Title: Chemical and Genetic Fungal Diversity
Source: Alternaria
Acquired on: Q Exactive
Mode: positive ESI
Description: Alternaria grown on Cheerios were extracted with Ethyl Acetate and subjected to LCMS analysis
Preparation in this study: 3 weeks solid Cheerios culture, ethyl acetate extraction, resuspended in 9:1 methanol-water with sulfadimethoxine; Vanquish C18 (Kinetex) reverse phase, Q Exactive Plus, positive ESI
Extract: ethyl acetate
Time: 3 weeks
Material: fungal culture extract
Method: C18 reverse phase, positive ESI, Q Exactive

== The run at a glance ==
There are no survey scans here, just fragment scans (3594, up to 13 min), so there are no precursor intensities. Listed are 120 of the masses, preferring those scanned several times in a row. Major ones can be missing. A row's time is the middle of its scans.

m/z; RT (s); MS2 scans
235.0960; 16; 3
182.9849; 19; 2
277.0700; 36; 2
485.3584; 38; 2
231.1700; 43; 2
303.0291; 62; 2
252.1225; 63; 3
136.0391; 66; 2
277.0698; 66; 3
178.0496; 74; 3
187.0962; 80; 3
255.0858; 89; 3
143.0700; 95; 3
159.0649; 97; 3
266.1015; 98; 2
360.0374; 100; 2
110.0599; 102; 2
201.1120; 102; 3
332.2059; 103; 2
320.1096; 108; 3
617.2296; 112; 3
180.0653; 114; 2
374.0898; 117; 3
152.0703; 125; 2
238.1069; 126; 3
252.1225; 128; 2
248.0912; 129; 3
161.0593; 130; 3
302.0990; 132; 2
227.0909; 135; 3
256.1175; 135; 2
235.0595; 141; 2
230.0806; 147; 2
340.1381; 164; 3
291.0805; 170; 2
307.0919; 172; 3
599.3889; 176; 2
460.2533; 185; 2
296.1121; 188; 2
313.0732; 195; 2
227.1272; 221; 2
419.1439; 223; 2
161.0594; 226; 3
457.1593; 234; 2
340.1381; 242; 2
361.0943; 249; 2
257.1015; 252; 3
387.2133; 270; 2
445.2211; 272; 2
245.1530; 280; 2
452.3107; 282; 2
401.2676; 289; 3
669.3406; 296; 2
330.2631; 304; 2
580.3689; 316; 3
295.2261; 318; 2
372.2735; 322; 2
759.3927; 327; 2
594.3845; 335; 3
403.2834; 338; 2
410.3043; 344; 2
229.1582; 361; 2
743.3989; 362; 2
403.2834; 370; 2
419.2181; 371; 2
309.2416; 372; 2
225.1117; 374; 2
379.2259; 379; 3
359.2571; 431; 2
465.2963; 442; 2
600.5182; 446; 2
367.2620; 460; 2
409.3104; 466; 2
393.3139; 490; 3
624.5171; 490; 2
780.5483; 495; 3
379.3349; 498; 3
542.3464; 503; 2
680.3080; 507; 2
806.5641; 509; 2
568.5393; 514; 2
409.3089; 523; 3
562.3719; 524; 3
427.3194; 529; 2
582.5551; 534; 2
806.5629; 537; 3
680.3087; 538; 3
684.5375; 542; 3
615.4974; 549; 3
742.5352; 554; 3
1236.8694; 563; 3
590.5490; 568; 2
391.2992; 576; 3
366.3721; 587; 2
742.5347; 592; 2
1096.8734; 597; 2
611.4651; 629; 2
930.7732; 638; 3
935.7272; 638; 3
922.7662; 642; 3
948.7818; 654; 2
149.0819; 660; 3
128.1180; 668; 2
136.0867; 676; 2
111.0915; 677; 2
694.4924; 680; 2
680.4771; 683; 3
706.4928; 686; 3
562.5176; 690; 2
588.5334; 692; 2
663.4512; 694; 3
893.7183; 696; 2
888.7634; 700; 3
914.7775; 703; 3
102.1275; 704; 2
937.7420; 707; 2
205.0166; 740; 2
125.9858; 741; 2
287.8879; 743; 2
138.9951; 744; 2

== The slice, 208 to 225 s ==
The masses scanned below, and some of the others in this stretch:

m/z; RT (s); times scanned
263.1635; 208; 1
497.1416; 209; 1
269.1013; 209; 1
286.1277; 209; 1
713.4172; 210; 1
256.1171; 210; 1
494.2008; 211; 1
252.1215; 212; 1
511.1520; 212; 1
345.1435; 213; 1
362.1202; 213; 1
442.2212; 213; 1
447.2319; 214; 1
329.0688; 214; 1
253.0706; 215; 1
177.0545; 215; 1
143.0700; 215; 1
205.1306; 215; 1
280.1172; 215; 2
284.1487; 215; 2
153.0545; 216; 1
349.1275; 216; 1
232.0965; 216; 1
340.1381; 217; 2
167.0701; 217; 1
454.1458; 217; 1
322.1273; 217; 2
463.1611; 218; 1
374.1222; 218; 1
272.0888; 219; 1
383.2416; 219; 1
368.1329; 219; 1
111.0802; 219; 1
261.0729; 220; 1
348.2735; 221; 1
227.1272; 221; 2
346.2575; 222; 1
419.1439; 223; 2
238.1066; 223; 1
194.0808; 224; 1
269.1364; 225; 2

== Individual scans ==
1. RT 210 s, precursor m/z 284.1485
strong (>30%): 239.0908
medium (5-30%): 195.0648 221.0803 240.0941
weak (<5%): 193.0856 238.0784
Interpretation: Tentative composition C14H22NO5+.
Fragment ions: m/z 239.0908 C12H15O5+ (C2H7N lost); m/z 221.0803 C12H13O4+; m/z 195.0648 C10H11O4+ (C4H11NO lost); m/z 193.0856 C11H13O3+ (C3H9NO2 lost)

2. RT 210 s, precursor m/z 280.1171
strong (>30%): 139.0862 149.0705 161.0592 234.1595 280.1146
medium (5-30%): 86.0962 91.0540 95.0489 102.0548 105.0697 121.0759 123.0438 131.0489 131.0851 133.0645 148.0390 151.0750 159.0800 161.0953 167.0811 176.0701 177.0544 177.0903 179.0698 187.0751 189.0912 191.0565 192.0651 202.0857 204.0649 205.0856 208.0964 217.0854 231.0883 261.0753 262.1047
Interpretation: Tentative composition C14H18NO5+. This scan alone may not settle the call.

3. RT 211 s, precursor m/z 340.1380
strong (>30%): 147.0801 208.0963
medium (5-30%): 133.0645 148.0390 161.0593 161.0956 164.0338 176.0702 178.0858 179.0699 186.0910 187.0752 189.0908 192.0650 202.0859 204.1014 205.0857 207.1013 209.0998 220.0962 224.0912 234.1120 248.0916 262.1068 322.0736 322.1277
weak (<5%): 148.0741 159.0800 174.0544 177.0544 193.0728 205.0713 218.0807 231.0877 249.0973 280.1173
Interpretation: C16H22NO7+; most likely C16H21NO7 as [M+H]+. No structure assigned.
Fragment ions: m/z 322.1277 C16H20NO6+ (H2O lost); m/z 262.1068 C14H16NO4+ (C2H6O3 lost); m/z 248.0916 C13H14NO4+ (C3H8O3 lost); m/z 234.1120 C13H16NO3+; m/z 224.0912 C11H14NO4+; m/z 220.0962 C12H14NO3+; m/z 218.0807 C12H12NO3+; m/z 208.0963 C11H14NO3+; m/z 207.1013 C12H15O3+; m/z 205.0857 C12H13O3+; m/z 204.1014 C12H14NO2+; m/z 202.0859 C12H12NO2+; m/z 192.0650 C10H10NO3+; m/z 189.0908 C12H13O2+; m/z 187.0752 C12H11O2+; m/z 186.0910 C12H12NO+; m/z 179.0699 C10H11O3+; m/z 178.0858 C10H12NO2+; m/z 177.0544 C10H9O3+; m/z 176.0702 C10H10NO2+; m/z 174.0544 C10H8NO2+; m/z 164.0338 C8H6NO3+; m/z 161.0956 C11H13O+; m/z 161.0593 C10H9O2+; m/z 159.0800 C11H11O+; m/z 148.0390 C8H6NO2+; m/z 147.0801 C10H11O+; m/z 133.0645 C9H9O+

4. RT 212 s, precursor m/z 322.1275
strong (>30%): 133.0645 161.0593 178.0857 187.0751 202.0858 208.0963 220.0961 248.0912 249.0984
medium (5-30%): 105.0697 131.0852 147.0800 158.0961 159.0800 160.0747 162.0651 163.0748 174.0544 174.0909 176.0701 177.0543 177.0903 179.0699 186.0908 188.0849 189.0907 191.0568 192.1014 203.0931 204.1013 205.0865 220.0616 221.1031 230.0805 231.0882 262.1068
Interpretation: Composition C16H20NO6+; not identified further.
Fragment ions: m/z 262.1068 C14H16NO4+ (C2H4O2 lost); m/z 249.0984 C13H15NO4+•; m/z 248.0912 C13H14NO4+ (C3H6O2 lost); m/z 231.0882 C13H13NO3+•; m/z 230.0805 C13H12NO3+ (C3H8O3 lost); m/z 220.0961 C12H14NO3+; m/z 208.0963 C11H14NO3+; m/z 204.1013 C12H14NO2+; m/z 203.0931 C12H13NO2+•; m/z 202.0858 C12H12NO2+; m/z 192.1014 C11H14NO2+; m/z 191.0568 C10H9NO3+•; m/z 189.0907 C12H13O2+; m/z 187.0751 C12H11O2+; m/z 186.0908 C12H12NO+; m/z 179.0699 C10H11O3+; m/z 178.0857 C10H12NO2+; m/z 177.0903 C11H13O2+; m/z 177.0543 C10H9O3+; m/z 176.0701 C10H10NO2+; m/z 174.0909 C11H12NO+; m/z 174.0544 C10H8NO2+; m/z 163.0748 C10H11O2+; m/z 161.0593 C10H9O2+; m/z 160.0747 C10H10NO+; m/z 159.0800 C11H11O+; m/z 158.0961 C11H12N+; m/z 147.0800 C10H11O+; m/z 133.0645 C9H9O+; m/z 131.0852 C10H11+; m/z 105.0697 C8H9+

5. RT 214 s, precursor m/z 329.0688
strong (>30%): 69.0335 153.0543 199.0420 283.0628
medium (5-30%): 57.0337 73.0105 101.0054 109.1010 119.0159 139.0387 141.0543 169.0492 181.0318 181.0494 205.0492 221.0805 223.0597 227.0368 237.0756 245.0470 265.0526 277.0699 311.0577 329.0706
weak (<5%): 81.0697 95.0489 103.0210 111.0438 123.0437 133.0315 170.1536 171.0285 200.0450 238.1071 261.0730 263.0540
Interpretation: Tentative composition C14H17O7S+. This scan alone may not settle the call.
Fragment ions: m/z 329.0706 C14H17O7S+ (precursor); m/z 311.0577 C14H15O6S+ (H2O lost); m/z 283.0628 C13H15O5S+ (CH2O2 lost); m/z 277.0699 C14H13O6+; m/z 265.0526 C13H13O4S+ (CH2O2 + H2O lost); m/z 263.0540 C13H11O6+; m/z 245.0470 C10H13O5S+ (C4H4O2 lost); m/z 237.0756 C12H13O5+ (C2H4O2S lost); m/z 227.0368 C10H11O4S+; m/z 223.0597 C11H11O5+; m/z 221.0805 C12H13O4+; m/z 205.0492 C11H9O4+; m/z 199.0420 C9H11O3S+; m/z 181.0494 C9H9O4+; m/z 181.0318 C9H9O2S+; m/z 171.0285 C7H7O5+; m/z 169.0492 C8H9O4+; m/z 153.0543 C8H9O3+; m/z 141.0543 C7H9O3+; m/z 139.0387 C7H7O3+; m/z 133.0315 C5H9O2S+; m/z 123.0437 C7H7O2+; m/z 119.0159 C4H7O2S+; m/z 111.0438 C6H7O2+; m/z 109.1010 C8H13+; m/z 101.0054 C4H5OS+; m/z 95.0489 C6H7O+; m/z 73.0105 C3H5S+; m/z 69.0335 C4H5O+; m/z 57.0337 C3H5O+

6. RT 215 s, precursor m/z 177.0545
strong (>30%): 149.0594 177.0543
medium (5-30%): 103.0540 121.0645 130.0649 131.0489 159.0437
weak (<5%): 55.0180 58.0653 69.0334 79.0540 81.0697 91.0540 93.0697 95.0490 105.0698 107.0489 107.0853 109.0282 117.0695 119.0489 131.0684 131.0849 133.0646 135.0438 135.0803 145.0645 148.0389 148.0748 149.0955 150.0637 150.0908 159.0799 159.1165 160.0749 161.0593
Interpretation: Composition C10H9O3+; not identified further.
Fragment ions: m/z 177.0543 C10H9O3+ (precursor); m/z 159.0437 C10H7O2+ (H2O lost); m/z 149.0594 C9H9O2+ (CO lost); m/z 135.0438 C8H7O2+ (C2H2O lost); m/z 133.0646 C9H9O+ (CO2 lost); m/z 131.0489 C9H7O+ (CH2O2 lost); m/z 121.0645 C8H9O+ (C2O2 lost); m/z 119.0489 C8H7O+ (C2H2O2 lost); m/z 107.0489 C7H7O+ (C3H2O2 lost); m/z 105.0698 C8H9+ (C2O3 lost); m/z 103.0540 C8H7+ (C2H2O3 lost); m/z 93.0697 C7H9+ (C3O3 lost); m/z 91.0540 C7H7+ (C3H2O3 lost); m/z 69.0334 C4H5O+

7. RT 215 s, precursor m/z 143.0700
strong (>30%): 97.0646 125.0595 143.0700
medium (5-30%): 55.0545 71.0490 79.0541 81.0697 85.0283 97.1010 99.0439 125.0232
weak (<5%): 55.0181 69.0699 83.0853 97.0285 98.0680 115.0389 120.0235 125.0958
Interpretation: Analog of Phloroglucinol (Oc1cc(O)cc(O)c1); mass difference +16.0313, +CH4. That gives C7H10O3 ([M+H]+). The scaffold is a hypothesis.
Fragment ions: m/z 143.0700 C7H11O3+ (precursor); m/z 125.0595 C7H9O2+ (H2O lost); m/z 99.0439 C5H7O2+ (C2H4O lost); m/z 97.0646 C6H9O+ (CH2O2 lost); m/z 85.0283 C4H5O2+ (C3H6O lost); m/z 71.0490 C4H7O+ (C3H4O2 lost); m/z 69.0699 C5H9+ (C2H2O3 lost)

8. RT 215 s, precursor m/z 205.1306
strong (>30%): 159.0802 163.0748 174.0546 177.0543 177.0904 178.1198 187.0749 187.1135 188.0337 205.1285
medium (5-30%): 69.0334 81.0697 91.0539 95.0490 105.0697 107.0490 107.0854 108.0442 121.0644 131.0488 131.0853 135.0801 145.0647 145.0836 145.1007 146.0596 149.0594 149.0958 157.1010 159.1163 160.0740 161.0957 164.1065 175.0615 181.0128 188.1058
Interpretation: Mass differences fit HCN to 178.1198, C2H7N to 160.0740. Low-mass fragments fit 107.0854 C8H11+, 95.0490 C6H7O+, 81.0697 C6H9+, 69.0334 C4H5O+. Formula: undetermined. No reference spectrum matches.

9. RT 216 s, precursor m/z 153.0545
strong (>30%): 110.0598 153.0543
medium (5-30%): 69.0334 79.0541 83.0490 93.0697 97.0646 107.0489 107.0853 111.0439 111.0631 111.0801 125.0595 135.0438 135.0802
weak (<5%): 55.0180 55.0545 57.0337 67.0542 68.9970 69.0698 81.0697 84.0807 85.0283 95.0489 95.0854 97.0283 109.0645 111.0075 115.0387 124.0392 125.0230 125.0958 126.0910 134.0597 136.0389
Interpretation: Composition C8H9O3+; not identified further.

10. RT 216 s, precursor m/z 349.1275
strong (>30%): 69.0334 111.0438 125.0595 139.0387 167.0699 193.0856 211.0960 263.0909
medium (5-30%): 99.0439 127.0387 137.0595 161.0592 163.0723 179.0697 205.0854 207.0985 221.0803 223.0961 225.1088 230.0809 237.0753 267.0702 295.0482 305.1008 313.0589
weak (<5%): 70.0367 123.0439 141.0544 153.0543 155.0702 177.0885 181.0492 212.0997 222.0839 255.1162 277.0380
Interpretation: Composition C18H21O7+; not identified further.
Fragment ions: m/z 305.1008 C16H17O6+ (C2H4O lost); m/z 263.0909 C14H15O5+ (C4H6O2 lost); m/z 237.0753 C12H13O5+; m/z 223.0961 C12H15O4+; m/z 221.0803 C12H13O4+; m/z 211.0960 C11H15O4+; m/z 205.0854 C12H13O3+; m/z 193.0856 C11H13O3+; m/z 179.0697 C10H11O3+; m/z 167.0699 C9H11O3+; m/z 161.0592 C10H9O2+; m/z 153.0543 C8H9O3+; m/z 139.0387 C7H7O3+; m/z 137.0595 C8H9O2+; m/z 127.0387 C6H7O3+; m/z 125.0595 C7H9O2+; m/z 111.0438 C6H7O2+; m/z 99.0439 C5H7O2+; m/z 69.0334 C4H5O+

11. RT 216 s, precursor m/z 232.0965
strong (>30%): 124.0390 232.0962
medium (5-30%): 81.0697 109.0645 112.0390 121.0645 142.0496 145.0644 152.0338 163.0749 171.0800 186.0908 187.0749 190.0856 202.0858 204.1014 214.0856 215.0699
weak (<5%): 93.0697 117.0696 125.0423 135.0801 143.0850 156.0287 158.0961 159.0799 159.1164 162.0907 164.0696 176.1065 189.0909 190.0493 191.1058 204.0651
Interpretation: Composition C13H14NO3+; not identified further.
Fragment ions: m/z 232.0962 C13H14NO3+ (precursor); m/z 215.0699 C13H11O3+ (NH3 lost); m/z 214.0856 C13H12NO2+ (H2O lost); m/z 204.1014 C12H14NO2+ (CO lost); m/z 204.0651 C11H10NO3+ (C2H4 lost); m/z 202.0858 C12H12NO2+ (CH2O lost); m/z 190.0856 C11H12NO2+ (C2H2O lost); m/z 187.0749 C12H11O2+ (CH3NO lost); m/z 186.0908 C12H12NO+ (CH2O2 lost); m/z 176.1065 C11H14NO+ (C2O2 lost); m/z 171.0800 C12H11O+ (CH3NO2 lost); m/z 164.0696 C9H10NO2+ (C4H4O lost); m/z 163.0749 C10H11O2+ (C3H3NO lost); m/z 152.0338 C7H6NO3+ (C6H8 lost); m/z 145.0644 C10H9O+ (C3H5NO2 lost); m/z 142.0496 C6H8NO3+ (C7H6 lost); m/z 124.0390 C6H6NO2+; m/z 121.0645 C8H9O+; m/z 112.0390 C5H6NO2+; m/z 109.0645 C7H9O+; m/z 81.0697 C6H9+

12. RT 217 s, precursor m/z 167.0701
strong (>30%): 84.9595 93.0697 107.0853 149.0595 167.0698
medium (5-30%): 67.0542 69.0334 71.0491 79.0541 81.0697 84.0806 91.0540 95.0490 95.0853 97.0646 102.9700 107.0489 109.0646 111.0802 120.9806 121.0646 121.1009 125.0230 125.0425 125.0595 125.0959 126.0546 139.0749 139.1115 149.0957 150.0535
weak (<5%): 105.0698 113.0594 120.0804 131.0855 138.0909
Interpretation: Mass differences fit H2O to 149.0595, CH2O2 to 121.0646, C2H4O2 to 107.0489, C2H2O3 to 93.0697. Low-mass fragments fit 126.0546 C6H8NO2+, 125.0595 C7H9O2+, 125.0230 C6H5O3+, 121.0646 C8H9O+, 113.0594 C6H9O2+, 111.0802 C7H11O+, 109.0646 C7H9O+, 107.0853 C8H11+, 107.0489 C7H7O+, 105.0698 C8H9+, 97.0646 C6H9O+, 95.0853 C7H11+, 95.0490 C6H7O+, 93.0697 C7H9+, 91.0540 C7H7+, 81.0697 C6H9+, 79.0541 C6H7+, 71.0491 C4H7O+, 69.0334 C4H5O+, 67.0542 C5H7+. Formula: undetermined. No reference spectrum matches.

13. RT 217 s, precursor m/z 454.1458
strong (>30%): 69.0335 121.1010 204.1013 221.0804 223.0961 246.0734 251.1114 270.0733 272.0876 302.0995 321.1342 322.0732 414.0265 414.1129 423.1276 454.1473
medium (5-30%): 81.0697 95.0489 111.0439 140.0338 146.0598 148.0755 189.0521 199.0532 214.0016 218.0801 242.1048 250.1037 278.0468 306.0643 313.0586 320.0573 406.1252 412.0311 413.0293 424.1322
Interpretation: Tentative composition C22H25NNaO8+. Another ion of the same compound would help confirm this.
Fragment ions: m/z 454.1473 C22H25NNaO8+ (precursor); m/z 423.1276 C21H22NNaO7+•; m/z 406.1252 C21H21NNaO6+ (CH4O2 lost); m/z 321.1342 C20H19NO3+•; m/z 302.0995 C14H17NNaO5+; m/z 272.0876 C12H16O7+•; m/z 270.0733 C13H13NNaO4+; m/z 251.1114 C10H19O7+; m/z 250.1037 C11H17NNaO4+; m/z 246.0734 C11H13NNaO4+; m/z 223.0961 C12H15O4+; m/z 221.0804 C12H13O4+; m/z 218.0801 C12H12NO3+; m/z 204.1013 C12H14NO2+; m/z 189.0521 C9H10NaO3+; m/z 148.0755 C9H10NO+; m/z 146.0598 C9H8NO+; m/z 140.0338 C6H6NO3+; m/z 121.1010 C9H13+; m/z 111.0439 C6H7O2+; m/z 95.0489 C6H7O+; m/z 81.0697 C6H9+; m/z 69.0335 C4H5O+

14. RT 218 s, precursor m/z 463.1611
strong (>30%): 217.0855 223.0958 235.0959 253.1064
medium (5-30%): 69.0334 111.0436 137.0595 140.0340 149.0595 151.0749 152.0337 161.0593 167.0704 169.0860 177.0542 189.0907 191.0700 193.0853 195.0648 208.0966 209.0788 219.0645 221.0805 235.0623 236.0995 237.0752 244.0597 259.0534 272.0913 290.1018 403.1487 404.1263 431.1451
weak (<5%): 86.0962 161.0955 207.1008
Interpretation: Low-mass fragments fit 169.0860 C9H13O3+, 167.0704 C9H11O3+, 140.0340 C6H6NO3+, 137.0595 C8H9O2+, 111.0436 C6H7O2+, 69.0334 C4H5O+. Ranked ion formulas (unconfirmed): C22H28N2O7P+, score 0.16. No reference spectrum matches.

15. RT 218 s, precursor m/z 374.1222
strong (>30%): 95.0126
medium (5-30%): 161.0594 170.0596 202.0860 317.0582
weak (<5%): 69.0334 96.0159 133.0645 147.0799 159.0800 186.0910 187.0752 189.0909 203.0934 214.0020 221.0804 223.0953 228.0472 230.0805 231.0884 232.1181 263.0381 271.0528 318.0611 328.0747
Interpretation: Tentative composition C19H20NO7+.
Fragment ions: m/z 202.0860 C12H12NO2+; m/z 170.0596 C11H8NO+; m/z 161.0594 C10H9O2+; m/z 159.0800 C11H11O+; m/z 133.0645 C9H9O+; m/z 95.0126 C5H3O2+

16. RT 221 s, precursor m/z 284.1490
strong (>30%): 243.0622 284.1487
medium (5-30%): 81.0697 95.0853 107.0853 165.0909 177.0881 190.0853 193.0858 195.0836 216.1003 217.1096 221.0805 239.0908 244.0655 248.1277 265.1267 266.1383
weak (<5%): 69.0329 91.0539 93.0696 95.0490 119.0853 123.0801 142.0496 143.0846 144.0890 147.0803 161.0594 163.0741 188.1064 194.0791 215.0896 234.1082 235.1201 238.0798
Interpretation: Composition C14H22NO5+; not identified further. This scan alone may not settle the call.

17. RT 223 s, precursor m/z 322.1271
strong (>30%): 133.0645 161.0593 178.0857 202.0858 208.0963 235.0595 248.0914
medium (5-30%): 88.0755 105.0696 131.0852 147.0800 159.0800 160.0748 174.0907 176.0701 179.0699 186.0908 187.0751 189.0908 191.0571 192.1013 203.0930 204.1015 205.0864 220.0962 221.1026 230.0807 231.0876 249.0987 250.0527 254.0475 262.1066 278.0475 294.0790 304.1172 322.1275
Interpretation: Composition C16H20NO6+; not identified further.
Fragment ions: m/z 322.1275 C16H20NO6+ (precursor); m/z 304.1172 C16H18NO5+ (H2O lost); m/z 262.1066 C14H16NO4+ (C2H4O2 lost); m/z 249.0987 C13H15NO4+•; m/z 248.0914 C13H14NO4+ (C3H6O2 lost); m/z 235.0595 C12H11O5+ (C4H9NO lost); m/z 231.0876 C13H13NO3+•; m/z 230.0807 C13H12NO3+ (C3H8O3 lost); m/z 220.0962 C12H14NO3+; m/z 208.0963 C11H14NO3+; m/z 205.0864 C12H13O3+; m/z 204.1015 C12H14NO2+; m/z 203.0930 C12H13NO2+•; m/z 202.0858 C12H12NO2+; m/z 192.1013 C11H14NO2+; m/z 189.0908 C12H13O2+; m/z 187.0751 C12H11O2+; m/z 186.0908 C12H12NO+; m/z 179.0699 C10H11O3+; m/z 178.0857 C10H12NO2+; m/z 176.0701 C10H10NO2+; m/z 174.0907 C11H12NO+; m/z 161.0593 C10H9O2+; m/z 160.0748 C10H10NO+; m/z 159.0800 C11H11O+; m/z 147.0800 C10H11O+; m/z 133.0645 C9H9O+; m/z 131.0852 C10H11+; m/z 105.0696 C8H9+; m/z 88.0755 C4H10NO+

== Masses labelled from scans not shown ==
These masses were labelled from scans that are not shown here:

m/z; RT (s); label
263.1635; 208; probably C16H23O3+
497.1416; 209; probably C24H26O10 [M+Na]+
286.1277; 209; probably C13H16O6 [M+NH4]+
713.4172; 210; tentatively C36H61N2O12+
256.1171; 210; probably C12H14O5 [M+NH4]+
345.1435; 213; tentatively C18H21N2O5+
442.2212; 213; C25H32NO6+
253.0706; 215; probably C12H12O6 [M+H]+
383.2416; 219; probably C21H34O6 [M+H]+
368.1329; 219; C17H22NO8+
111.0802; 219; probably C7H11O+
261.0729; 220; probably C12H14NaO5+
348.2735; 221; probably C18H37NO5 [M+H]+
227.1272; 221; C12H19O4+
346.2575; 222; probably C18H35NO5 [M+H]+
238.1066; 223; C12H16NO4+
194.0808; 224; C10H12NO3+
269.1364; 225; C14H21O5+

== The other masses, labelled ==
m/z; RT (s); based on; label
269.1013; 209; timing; probably [M+H]+ of the molecule that gives 286.1277 (C13H16O6)
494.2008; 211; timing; probably [2M+NH4]+ of the molecule that gives 256.1171 (C12H14O5)
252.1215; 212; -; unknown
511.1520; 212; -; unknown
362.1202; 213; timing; probably [M+Na]+ of the molecule that gives 340.1381 (C16H21NO7)
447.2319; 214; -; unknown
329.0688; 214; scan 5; tentatively C14H17O7S+
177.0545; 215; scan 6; C10H9O3+
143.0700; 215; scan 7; probably C7H10O3 [M+H]+
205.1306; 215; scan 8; unknown
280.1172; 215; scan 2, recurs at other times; tentatively C14H18NO5+ (perhaps background, or a peak's tail)
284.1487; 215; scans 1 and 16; tentatively C14H22NO5+
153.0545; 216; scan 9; probably C8H9O3+
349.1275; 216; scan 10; C18H21O7+
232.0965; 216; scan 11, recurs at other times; C13H14NO3+ (perhaps background, or a peak's tail)
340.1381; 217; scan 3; probably C16H21NO7 [M+H]+
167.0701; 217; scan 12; unknown
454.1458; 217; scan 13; tentatively C22H25NNaO8+
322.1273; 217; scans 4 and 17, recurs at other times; C16H20NO6+ (perhaps background, or a peak's tail)
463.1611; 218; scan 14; unknown
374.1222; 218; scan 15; tentatively C19H20NO7+
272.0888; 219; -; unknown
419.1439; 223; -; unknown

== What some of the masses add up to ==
- At 209 s, 2 masses probably come from one molecule, C13H16O6: 286.1277 [M+NH4]+ and 269.1013 [M+H]+.
- At 210 s, 2 masses probably come from one molecule, C12H14O5: 256.1171 [M+NH4]+ and 494.2008 [2M+NH4]+.
- At 217 s, 2 masses probably come from one molecule, C16H21NO7: 340.1381 [M+H]+ and 362.1202 [M+Na]+.